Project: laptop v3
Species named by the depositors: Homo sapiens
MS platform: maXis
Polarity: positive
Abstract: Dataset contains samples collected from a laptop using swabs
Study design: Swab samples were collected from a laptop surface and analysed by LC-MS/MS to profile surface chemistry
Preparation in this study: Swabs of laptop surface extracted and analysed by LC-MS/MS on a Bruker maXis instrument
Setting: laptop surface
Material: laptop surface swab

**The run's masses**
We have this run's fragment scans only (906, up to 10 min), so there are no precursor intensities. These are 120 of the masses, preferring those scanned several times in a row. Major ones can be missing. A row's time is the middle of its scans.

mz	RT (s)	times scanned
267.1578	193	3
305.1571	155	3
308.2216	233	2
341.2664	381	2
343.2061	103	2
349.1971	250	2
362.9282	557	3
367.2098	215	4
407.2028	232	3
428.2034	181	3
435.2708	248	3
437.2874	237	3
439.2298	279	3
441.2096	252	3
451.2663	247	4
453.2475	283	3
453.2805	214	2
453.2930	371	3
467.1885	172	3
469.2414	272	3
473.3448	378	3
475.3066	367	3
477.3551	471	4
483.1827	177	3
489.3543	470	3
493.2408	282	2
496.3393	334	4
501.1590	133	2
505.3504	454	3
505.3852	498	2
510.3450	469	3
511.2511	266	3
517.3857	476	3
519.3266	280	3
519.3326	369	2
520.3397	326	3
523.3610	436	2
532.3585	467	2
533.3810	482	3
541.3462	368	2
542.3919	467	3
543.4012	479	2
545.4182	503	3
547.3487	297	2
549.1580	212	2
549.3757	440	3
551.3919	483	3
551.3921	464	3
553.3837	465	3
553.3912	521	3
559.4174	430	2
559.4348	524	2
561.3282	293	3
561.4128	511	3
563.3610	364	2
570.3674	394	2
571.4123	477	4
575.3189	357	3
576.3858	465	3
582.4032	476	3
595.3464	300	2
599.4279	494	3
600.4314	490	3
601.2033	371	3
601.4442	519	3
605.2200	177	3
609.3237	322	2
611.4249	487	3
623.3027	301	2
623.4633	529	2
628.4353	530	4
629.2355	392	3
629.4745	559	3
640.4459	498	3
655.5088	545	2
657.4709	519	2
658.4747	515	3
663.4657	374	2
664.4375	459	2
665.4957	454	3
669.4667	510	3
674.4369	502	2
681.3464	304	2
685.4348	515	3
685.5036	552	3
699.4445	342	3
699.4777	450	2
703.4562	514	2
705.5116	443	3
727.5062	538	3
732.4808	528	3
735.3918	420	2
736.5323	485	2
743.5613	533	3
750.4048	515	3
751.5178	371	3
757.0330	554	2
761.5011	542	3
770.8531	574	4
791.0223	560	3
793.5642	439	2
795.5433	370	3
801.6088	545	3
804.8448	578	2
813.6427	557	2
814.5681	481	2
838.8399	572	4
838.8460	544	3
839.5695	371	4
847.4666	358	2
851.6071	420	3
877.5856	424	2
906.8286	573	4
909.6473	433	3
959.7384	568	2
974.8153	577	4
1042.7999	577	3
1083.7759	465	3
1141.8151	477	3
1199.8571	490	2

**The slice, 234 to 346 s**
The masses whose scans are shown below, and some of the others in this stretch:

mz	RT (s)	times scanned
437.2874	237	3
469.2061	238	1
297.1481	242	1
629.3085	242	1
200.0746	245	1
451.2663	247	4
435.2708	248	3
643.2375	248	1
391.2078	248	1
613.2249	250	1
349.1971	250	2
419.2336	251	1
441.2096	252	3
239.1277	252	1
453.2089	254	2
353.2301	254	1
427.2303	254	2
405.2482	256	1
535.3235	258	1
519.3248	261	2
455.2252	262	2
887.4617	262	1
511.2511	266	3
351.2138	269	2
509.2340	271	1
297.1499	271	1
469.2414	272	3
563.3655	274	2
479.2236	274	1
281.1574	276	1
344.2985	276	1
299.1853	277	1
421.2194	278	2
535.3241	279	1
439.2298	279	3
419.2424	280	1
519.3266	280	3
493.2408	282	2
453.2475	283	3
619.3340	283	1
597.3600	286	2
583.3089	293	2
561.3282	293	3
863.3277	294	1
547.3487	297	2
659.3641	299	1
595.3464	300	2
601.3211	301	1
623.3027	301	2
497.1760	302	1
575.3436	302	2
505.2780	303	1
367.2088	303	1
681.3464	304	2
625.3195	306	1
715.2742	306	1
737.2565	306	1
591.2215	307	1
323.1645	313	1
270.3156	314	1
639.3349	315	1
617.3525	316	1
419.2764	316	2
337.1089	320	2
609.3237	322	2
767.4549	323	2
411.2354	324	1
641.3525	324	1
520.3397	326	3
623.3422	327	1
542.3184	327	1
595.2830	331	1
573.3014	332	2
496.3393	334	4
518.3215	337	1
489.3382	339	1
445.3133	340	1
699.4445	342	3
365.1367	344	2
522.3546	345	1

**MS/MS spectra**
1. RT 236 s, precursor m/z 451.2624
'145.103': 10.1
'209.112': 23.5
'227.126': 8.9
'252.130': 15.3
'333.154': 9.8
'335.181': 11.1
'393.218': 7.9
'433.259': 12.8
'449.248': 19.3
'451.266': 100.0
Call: No confident match or formula.

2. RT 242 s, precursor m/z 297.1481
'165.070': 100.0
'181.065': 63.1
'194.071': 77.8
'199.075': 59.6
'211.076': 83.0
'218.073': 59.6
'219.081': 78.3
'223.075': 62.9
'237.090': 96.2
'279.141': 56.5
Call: Best ion formula, uncertain: C19H21O3+. A better scan would help confirm this.
Peaks:
165.070 C13H9+
181.065 C13H9O+
194.071 C14H10O+•
199.075 C13H11O2+ (C6H10O lost)
211.076 C14H11O2+ (C5H10O lost)
218.073 C16H10O+•
219.081 C16H11O+
223.075 C15H11O2+ (C4H10O lost)
237.090 C16H13O2+ (C3H8O lost)

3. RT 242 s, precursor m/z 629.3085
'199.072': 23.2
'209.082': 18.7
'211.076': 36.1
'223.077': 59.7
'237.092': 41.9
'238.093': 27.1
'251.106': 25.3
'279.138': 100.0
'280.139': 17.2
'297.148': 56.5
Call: Composition C38H45O8+; not identified further. A better scan would help confirm this.
Peaks:
209.082 C11H13O4+
211.076 C14H11O2+
237.092 C16H13O2+
251.106 C17H15O2+
279.138 C19H19O2+
297.148 C19H21O3+

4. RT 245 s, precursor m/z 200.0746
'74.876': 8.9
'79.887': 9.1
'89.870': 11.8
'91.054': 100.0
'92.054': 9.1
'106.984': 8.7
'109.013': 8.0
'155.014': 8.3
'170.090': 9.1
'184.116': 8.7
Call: Best ion formula, uncertain: C9H14NO2S+.
Peaks:
91.054 C7H7+

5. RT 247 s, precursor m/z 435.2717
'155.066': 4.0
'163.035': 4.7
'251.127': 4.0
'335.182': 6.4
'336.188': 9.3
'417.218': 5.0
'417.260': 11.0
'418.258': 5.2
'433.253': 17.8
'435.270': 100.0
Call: Precursor loses H2O to 417.260.

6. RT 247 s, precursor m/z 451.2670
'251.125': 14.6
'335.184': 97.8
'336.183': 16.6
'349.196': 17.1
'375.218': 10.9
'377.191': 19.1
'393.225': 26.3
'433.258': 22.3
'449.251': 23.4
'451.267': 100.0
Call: Precursor loses H2O to 433.258.

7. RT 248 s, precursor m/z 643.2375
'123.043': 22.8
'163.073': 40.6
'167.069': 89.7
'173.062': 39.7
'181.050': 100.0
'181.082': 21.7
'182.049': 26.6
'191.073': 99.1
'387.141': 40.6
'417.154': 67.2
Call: C33H39O13+; most likely C33H38O13 as [M+H]+. No structure assigned.

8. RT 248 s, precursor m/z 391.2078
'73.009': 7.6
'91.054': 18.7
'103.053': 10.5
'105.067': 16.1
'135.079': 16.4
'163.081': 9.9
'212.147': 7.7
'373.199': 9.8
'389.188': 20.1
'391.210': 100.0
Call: Best ion formula, uncertain: C20H32NaO6+. A better scan would help confirm this.

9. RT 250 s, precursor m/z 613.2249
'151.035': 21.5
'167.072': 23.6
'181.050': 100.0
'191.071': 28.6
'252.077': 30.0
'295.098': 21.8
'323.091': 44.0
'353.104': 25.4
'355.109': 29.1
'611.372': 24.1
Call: Best ion formula, uncertain: C32H37O12+. A better scan would help confirm this.

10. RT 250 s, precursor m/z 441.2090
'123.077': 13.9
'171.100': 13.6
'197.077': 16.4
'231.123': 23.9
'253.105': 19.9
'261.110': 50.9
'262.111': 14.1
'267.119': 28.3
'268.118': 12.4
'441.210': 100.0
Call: Best ion formula, uncertain: C20H34NaO9+. This ion alone may not settle the call.

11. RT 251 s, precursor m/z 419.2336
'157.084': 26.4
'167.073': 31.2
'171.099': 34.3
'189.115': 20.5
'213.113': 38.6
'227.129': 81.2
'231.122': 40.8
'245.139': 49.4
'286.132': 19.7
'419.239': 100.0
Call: Unassigned.

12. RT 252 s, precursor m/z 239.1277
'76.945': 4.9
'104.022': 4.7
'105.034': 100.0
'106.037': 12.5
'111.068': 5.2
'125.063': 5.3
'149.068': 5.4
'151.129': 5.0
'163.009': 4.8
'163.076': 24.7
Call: C13H19O4+; most likely C13H18O4 as [M+H]+. No structure assigned. A better scan would help confirm this.
Peaks:
105.034 C7H5O+

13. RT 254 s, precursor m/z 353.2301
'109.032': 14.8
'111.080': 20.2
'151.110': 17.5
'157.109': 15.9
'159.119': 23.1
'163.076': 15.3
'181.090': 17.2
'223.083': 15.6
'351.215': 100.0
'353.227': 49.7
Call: Unknown.

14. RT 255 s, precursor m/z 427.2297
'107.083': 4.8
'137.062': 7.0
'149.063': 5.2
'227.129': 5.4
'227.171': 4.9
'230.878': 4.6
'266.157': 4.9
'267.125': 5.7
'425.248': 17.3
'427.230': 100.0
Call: Best ion formula, uncertain: C20H36NaO8+. This ion alone may not settle the call.

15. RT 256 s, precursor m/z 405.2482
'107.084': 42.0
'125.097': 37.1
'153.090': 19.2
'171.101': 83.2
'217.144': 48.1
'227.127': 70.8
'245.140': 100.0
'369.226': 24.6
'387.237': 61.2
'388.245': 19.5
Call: C20H37O8+; most likely C20H36O8 as [M+H]+. No structure assigned.
Peaks:
125.097 C8H13O+
171.101 C9H15O3+
217.144 C11H21O4+
227.127 C12H19O4+
369.226 C20H33O6+ (2 H2O lost)
387.237 C20H35O7+ (H2O lost)

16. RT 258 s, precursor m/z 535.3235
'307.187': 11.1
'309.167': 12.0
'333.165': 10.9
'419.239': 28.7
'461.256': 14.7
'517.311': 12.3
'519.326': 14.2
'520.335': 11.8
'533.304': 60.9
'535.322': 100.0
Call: Precursor loses H2O to 517.311.

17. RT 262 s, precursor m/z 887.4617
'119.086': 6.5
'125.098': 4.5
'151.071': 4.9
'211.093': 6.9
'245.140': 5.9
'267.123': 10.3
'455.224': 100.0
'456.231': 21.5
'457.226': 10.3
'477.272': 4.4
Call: Best ion formula, uncertain: C42H72NaO18+.
Peaks:
119.086 C9H11+
211.093 C9H16NaO4+
267.123 C14H19O5+
477.272 C23H41O10+

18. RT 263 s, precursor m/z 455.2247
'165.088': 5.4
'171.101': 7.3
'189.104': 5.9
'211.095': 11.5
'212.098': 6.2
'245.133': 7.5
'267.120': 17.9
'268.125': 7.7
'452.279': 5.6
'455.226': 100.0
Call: Best ion formula, uncertain: C21H36NaO9+. A better scan would help confirm this.

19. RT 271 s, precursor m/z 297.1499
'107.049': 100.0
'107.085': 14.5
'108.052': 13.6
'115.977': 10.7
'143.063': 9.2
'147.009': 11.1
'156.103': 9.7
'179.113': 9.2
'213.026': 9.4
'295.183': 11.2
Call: Best ion formula, uncertain: C19H21O3+.
Ranked candidates for C19H20O3 [M+H]+:
Platyphyllenone, O=C(C=CCCc1ccc(O)cc1)CCc1ccc(O)cc1, p=10%
not listed, p=90%
Peaks:
107.049 C7H7O+
107.085 C8H11+

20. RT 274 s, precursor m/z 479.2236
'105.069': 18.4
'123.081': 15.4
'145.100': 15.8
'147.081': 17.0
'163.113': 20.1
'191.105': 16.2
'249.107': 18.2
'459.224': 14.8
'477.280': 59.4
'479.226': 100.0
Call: Small ions: 163.113 C11H15O+, 123.081 C8H11O+.

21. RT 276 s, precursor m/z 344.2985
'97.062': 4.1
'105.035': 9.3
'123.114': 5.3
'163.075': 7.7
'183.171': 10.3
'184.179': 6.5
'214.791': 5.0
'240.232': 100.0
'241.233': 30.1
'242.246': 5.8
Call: Best ion formula, uncertain: C19H39N2O3+. The selected precursor is its M+1 isotope peak.

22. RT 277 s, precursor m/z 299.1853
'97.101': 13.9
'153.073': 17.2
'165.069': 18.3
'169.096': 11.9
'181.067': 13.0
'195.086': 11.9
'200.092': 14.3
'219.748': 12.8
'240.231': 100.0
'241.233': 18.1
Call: Best ion formula, uncertain: C16H27O5+. Some main peaks are unassigned, so the spectrum may be mixed.

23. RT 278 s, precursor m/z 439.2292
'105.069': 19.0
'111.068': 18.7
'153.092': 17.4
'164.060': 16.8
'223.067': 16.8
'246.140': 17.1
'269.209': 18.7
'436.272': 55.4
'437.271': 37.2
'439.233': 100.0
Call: No annotation.

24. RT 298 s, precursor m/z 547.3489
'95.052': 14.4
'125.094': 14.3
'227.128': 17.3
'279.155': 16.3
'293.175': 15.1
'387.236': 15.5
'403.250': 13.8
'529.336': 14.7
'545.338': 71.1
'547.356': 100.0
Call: Precursor loses H2O to 529.336.

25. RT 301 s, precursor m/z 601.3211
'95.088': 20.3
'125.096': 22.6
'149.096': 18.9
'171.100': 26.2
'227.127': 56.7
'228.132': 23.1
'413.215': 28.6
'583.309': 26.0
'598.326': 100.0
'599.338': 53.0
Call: Precursor loses H2O to 583.309. Small ions: 125.096 C8H13O+.

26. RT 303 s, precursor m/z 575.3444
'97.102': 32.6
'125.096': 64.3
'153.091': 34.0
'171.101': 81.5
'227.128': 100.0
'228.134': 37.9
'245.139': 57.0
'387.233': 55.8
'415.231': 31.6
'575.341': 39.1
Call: Best ion formula, uncertain: C29H51O11+.
Peaks:
125.096 C8H13O+
153.091 C9H13O2+
171.101 C9H15O3+
227.128 C12H19O4+
245.139 C12H21O5+
415.231 C21H35O8+
575.341 precursor

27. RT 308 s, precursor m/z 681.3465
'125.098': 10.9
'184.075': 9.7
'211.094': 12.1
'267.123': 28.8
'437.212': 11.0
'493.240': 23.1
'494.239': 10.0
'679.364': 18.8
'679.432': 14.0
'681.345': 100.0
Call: Unknown.

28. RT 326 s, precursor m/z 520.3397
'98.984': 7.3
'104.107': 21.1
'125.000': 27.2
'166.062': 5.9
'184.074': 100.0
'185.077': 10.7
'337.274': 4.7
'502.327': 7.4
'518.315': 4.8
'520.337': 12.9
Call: lysophosphatidylcholine; LPC 18:2; C26H50NO7P; [M+H]+.
Peaks:
98.984 H4O4P+
104.107 C5H14NO+
125.000 C2H6O4P+
166.062 C5H13NO3P+
184.074 C5H15NO4P+
337.274 C21H37O3+
502.327 C26H49NO6P+ (H2O lost)
520.337 precursor

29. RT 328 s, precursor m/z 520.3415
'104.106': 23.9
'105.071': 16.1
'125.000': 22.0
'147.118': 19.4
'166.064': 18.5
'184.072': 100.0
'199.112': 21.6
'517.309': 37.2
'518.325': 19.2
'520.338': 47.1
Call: [M+H]+ of LPC 18:2, C26H50NO7P (rule-based lipid annotation).
Peaks:
105.071 C8H9+
125.000 C2H6O4P+
166.064 C12H8N+
184.072 C5H15NO4P+
199.112 C14H15O+
520.338 precursor

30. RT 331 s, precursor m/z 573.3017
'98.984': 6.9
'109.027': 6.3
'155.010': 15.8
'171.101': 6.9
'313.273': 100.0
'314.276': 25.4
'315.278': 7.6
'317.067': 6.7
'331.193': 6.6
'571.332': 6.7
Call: Tentatively the lipid LPI 16:0 (C25H49O12P, [M+H]+). A better scan would help confirm this.
Peaks:
98.984 H4O4P+
109.027 C6H5O2+
155.010 C3H8O5P+
171.101 C9H15O3+
313.273 C19H37O3+

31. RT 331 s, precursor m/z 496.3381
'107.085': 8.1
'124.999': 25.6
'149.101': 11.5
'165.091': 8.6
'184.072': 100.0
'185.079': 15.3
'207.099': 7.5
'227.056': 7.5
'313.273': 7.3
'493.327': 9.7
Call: [M+H]+ of LPC 16:0, C24H50NO7P (rule-based lipid annotation).
Peaks:
107.085 C8H11+
124.999 C2H6O4P+
165.091 C10H13O2+
313.273 C19H37O3+

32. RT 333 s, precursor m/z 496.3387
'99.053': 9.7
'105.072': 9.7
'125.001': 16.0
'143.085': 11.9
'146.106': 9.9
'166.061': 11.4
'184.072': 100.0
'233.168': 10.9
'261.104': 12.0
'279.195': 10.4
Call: lysophosphatidylcholine; LPC 16:0; C24H50NO7P; [M+H]+.
Peaks:
143.085 C11H11+
184.072 C5H15NO4P+

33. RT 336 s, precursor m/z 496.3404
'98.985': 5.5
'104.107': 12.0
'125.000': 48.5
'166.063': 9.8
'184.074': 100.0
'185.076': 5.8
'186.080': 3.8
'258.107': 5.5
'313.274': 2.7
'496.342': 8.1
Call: Lipid: LPC 16:0 (C24H50NO7P, [M+H]+). Branching and the place of the chain on the backbone are not determined.
Peaks:
98.985 H4O4P+
104.107 C5H14NO+
125.000 C2H6O4P+
166.063 C5H13NO3P+
184.074 C5H15NO4P+
496.342 precursor

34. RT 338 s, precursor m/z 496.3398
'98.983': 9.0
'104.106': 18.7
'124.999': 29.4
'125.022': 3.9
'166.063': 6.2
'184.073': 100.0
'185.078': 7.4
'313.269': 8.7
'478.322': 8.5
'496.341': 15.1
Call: LPC 16:0, C24H50NO7P, [M+H]+; lysophosphatidylcholine by its class-specific fragments.
Peaks:
124.999 C2H6O4P+
166.063 C5H13NO3P+
184.073 C5H15NO4P+
496.341 precursor

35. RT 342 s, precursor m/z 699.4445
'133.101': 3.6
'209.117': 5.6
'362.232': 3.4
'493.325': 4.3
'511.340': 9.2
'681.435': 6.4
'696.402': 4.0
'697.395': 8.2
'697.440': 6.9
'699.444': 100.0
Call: Precursor loses H2O to 681.435. Small ions: 133.101 C10H13+.

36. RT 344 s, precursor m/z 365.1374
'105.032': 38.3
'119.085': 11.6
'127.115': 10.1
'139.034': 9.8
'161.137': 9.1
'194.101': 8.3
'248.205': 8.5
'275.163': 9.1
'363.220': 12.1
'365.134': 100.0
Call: Composition C20H22NaO5+; not identified further. This ion alone may not settle the call.

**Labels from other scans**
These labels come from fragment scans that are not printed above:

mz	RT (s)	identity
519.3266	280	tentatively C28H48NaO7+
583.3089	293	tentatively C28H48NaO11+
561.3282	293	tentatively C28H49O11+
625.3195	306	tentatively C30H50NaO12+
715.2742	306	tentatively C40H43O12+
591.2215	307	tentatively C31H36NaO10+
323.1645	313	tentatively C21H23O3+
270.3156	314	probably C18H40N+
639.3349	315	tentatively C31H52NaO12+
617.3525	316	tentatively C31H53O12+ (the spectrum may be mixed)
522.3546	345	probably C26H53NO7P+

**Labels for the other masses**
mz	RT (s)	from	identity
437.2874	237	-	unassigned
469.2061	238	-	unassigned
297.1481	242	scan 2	tentatively C19H21O3+
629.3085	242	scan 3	probably C38H45O8+
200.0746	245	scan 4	tentatively C9H14NO2S+
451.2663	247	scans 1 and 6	unassigned
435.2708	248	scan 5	unassigned
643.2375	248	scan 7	probably C33H38O13 [M+H]+
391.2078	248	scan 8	tentatively C20H32NaO6+
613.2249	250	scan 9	tentatively C32H37O12+
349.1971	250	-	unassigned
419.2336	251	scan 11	unassigned
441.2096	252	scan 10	tentatively C20H34NaO9+
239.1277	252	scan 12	probably C13H18O4 [M+H]+
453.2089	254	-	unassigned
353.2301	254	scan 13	unassigned
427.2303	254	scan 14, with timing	probably [M+Na]+ of the molecule that gives 405.2482 (C20H36O8)
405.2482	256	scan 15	probably C20H36O8 [M+H]+
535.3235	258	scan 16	unassigned
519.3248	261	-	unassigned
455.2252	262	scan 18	tentatively C21H36NaO9+
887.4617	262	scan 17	tentatively C42H72NaO18+
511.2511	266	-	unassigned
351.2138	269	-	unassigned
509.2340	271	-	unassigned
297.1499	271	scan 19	tentatively C19H21O3+
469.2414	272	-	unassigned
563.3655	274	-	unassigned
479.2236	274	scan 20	unassigned
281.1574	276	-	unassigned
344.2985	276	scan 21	perhaps an isotope peak of C19H39N2O3+
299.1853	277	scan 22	tentatively C16H27O5+ (the spectrum may be mixed)
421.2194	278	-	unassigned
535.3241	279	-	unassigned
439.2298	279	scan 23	unassigned
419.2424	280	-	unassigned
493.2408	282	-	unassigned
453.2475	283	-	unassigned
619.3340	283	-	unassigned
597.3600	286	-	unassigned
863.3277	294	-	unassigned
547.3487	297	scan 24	unassigned
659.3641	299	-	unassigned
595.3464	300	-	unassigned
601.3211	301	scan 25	unassigned
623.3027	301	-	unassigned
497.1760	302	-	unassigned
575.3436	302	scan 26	tentatively C29H51O11+
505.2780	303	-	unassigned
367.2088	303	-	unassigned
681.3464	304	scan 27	unassigned
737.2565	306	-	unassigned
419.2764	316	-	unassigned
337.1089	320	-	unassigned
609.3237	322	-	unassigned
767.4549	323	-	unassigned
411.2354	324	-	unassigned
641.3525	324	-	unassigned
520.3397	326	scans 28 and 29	LPC 18:2, C26H50NO7P [M+H]+
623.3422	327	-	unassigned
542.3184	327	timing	probably [M+Na]+ of the molecule that gives 520.3397 (LPC 18:2)
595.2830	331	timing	probably [M+Na]+ of the molecule that gives 573.3014 (tentatively LPI 16:0)
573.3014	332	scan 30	tentatively LPI 16:0, C25H49O12P [M+H]+
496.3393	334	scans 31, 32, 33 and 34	LPC 16:0, C24H50NO7P [M+H]+
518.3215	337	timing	probably [M+Na]+ of the molecule that gives 496.3393 (LPC 16:0)
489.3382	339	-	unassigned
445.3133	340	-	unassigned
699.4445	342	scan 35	unassigned
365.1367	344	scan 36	probably C20H22NaO5+

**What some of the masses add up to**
- At 256 s, 2 masses probably come from one molecule, C20H36O8: 405.2482 [M+H]+ and 427.2303 [M+Na]+.
- At 326 s, 2 masses probably come from one molecule, LPC 18:2 (C26H50NO7P): 520.3397 [M+H]+ and 542.3184 [M+Na]+.
- At 332 s, 2 masses probably come from one molecule, tentatively LPI 16:0 (C25H49O12P): 573.3014 [M+H]+ and 595.2830 [M+Na]+.
- At 334 s, 2 masses probably come from one molecule, LPC 16:0 (C24H50NO7P): 496.3393 [M+H]+ and 518.3215 [M+Na]+.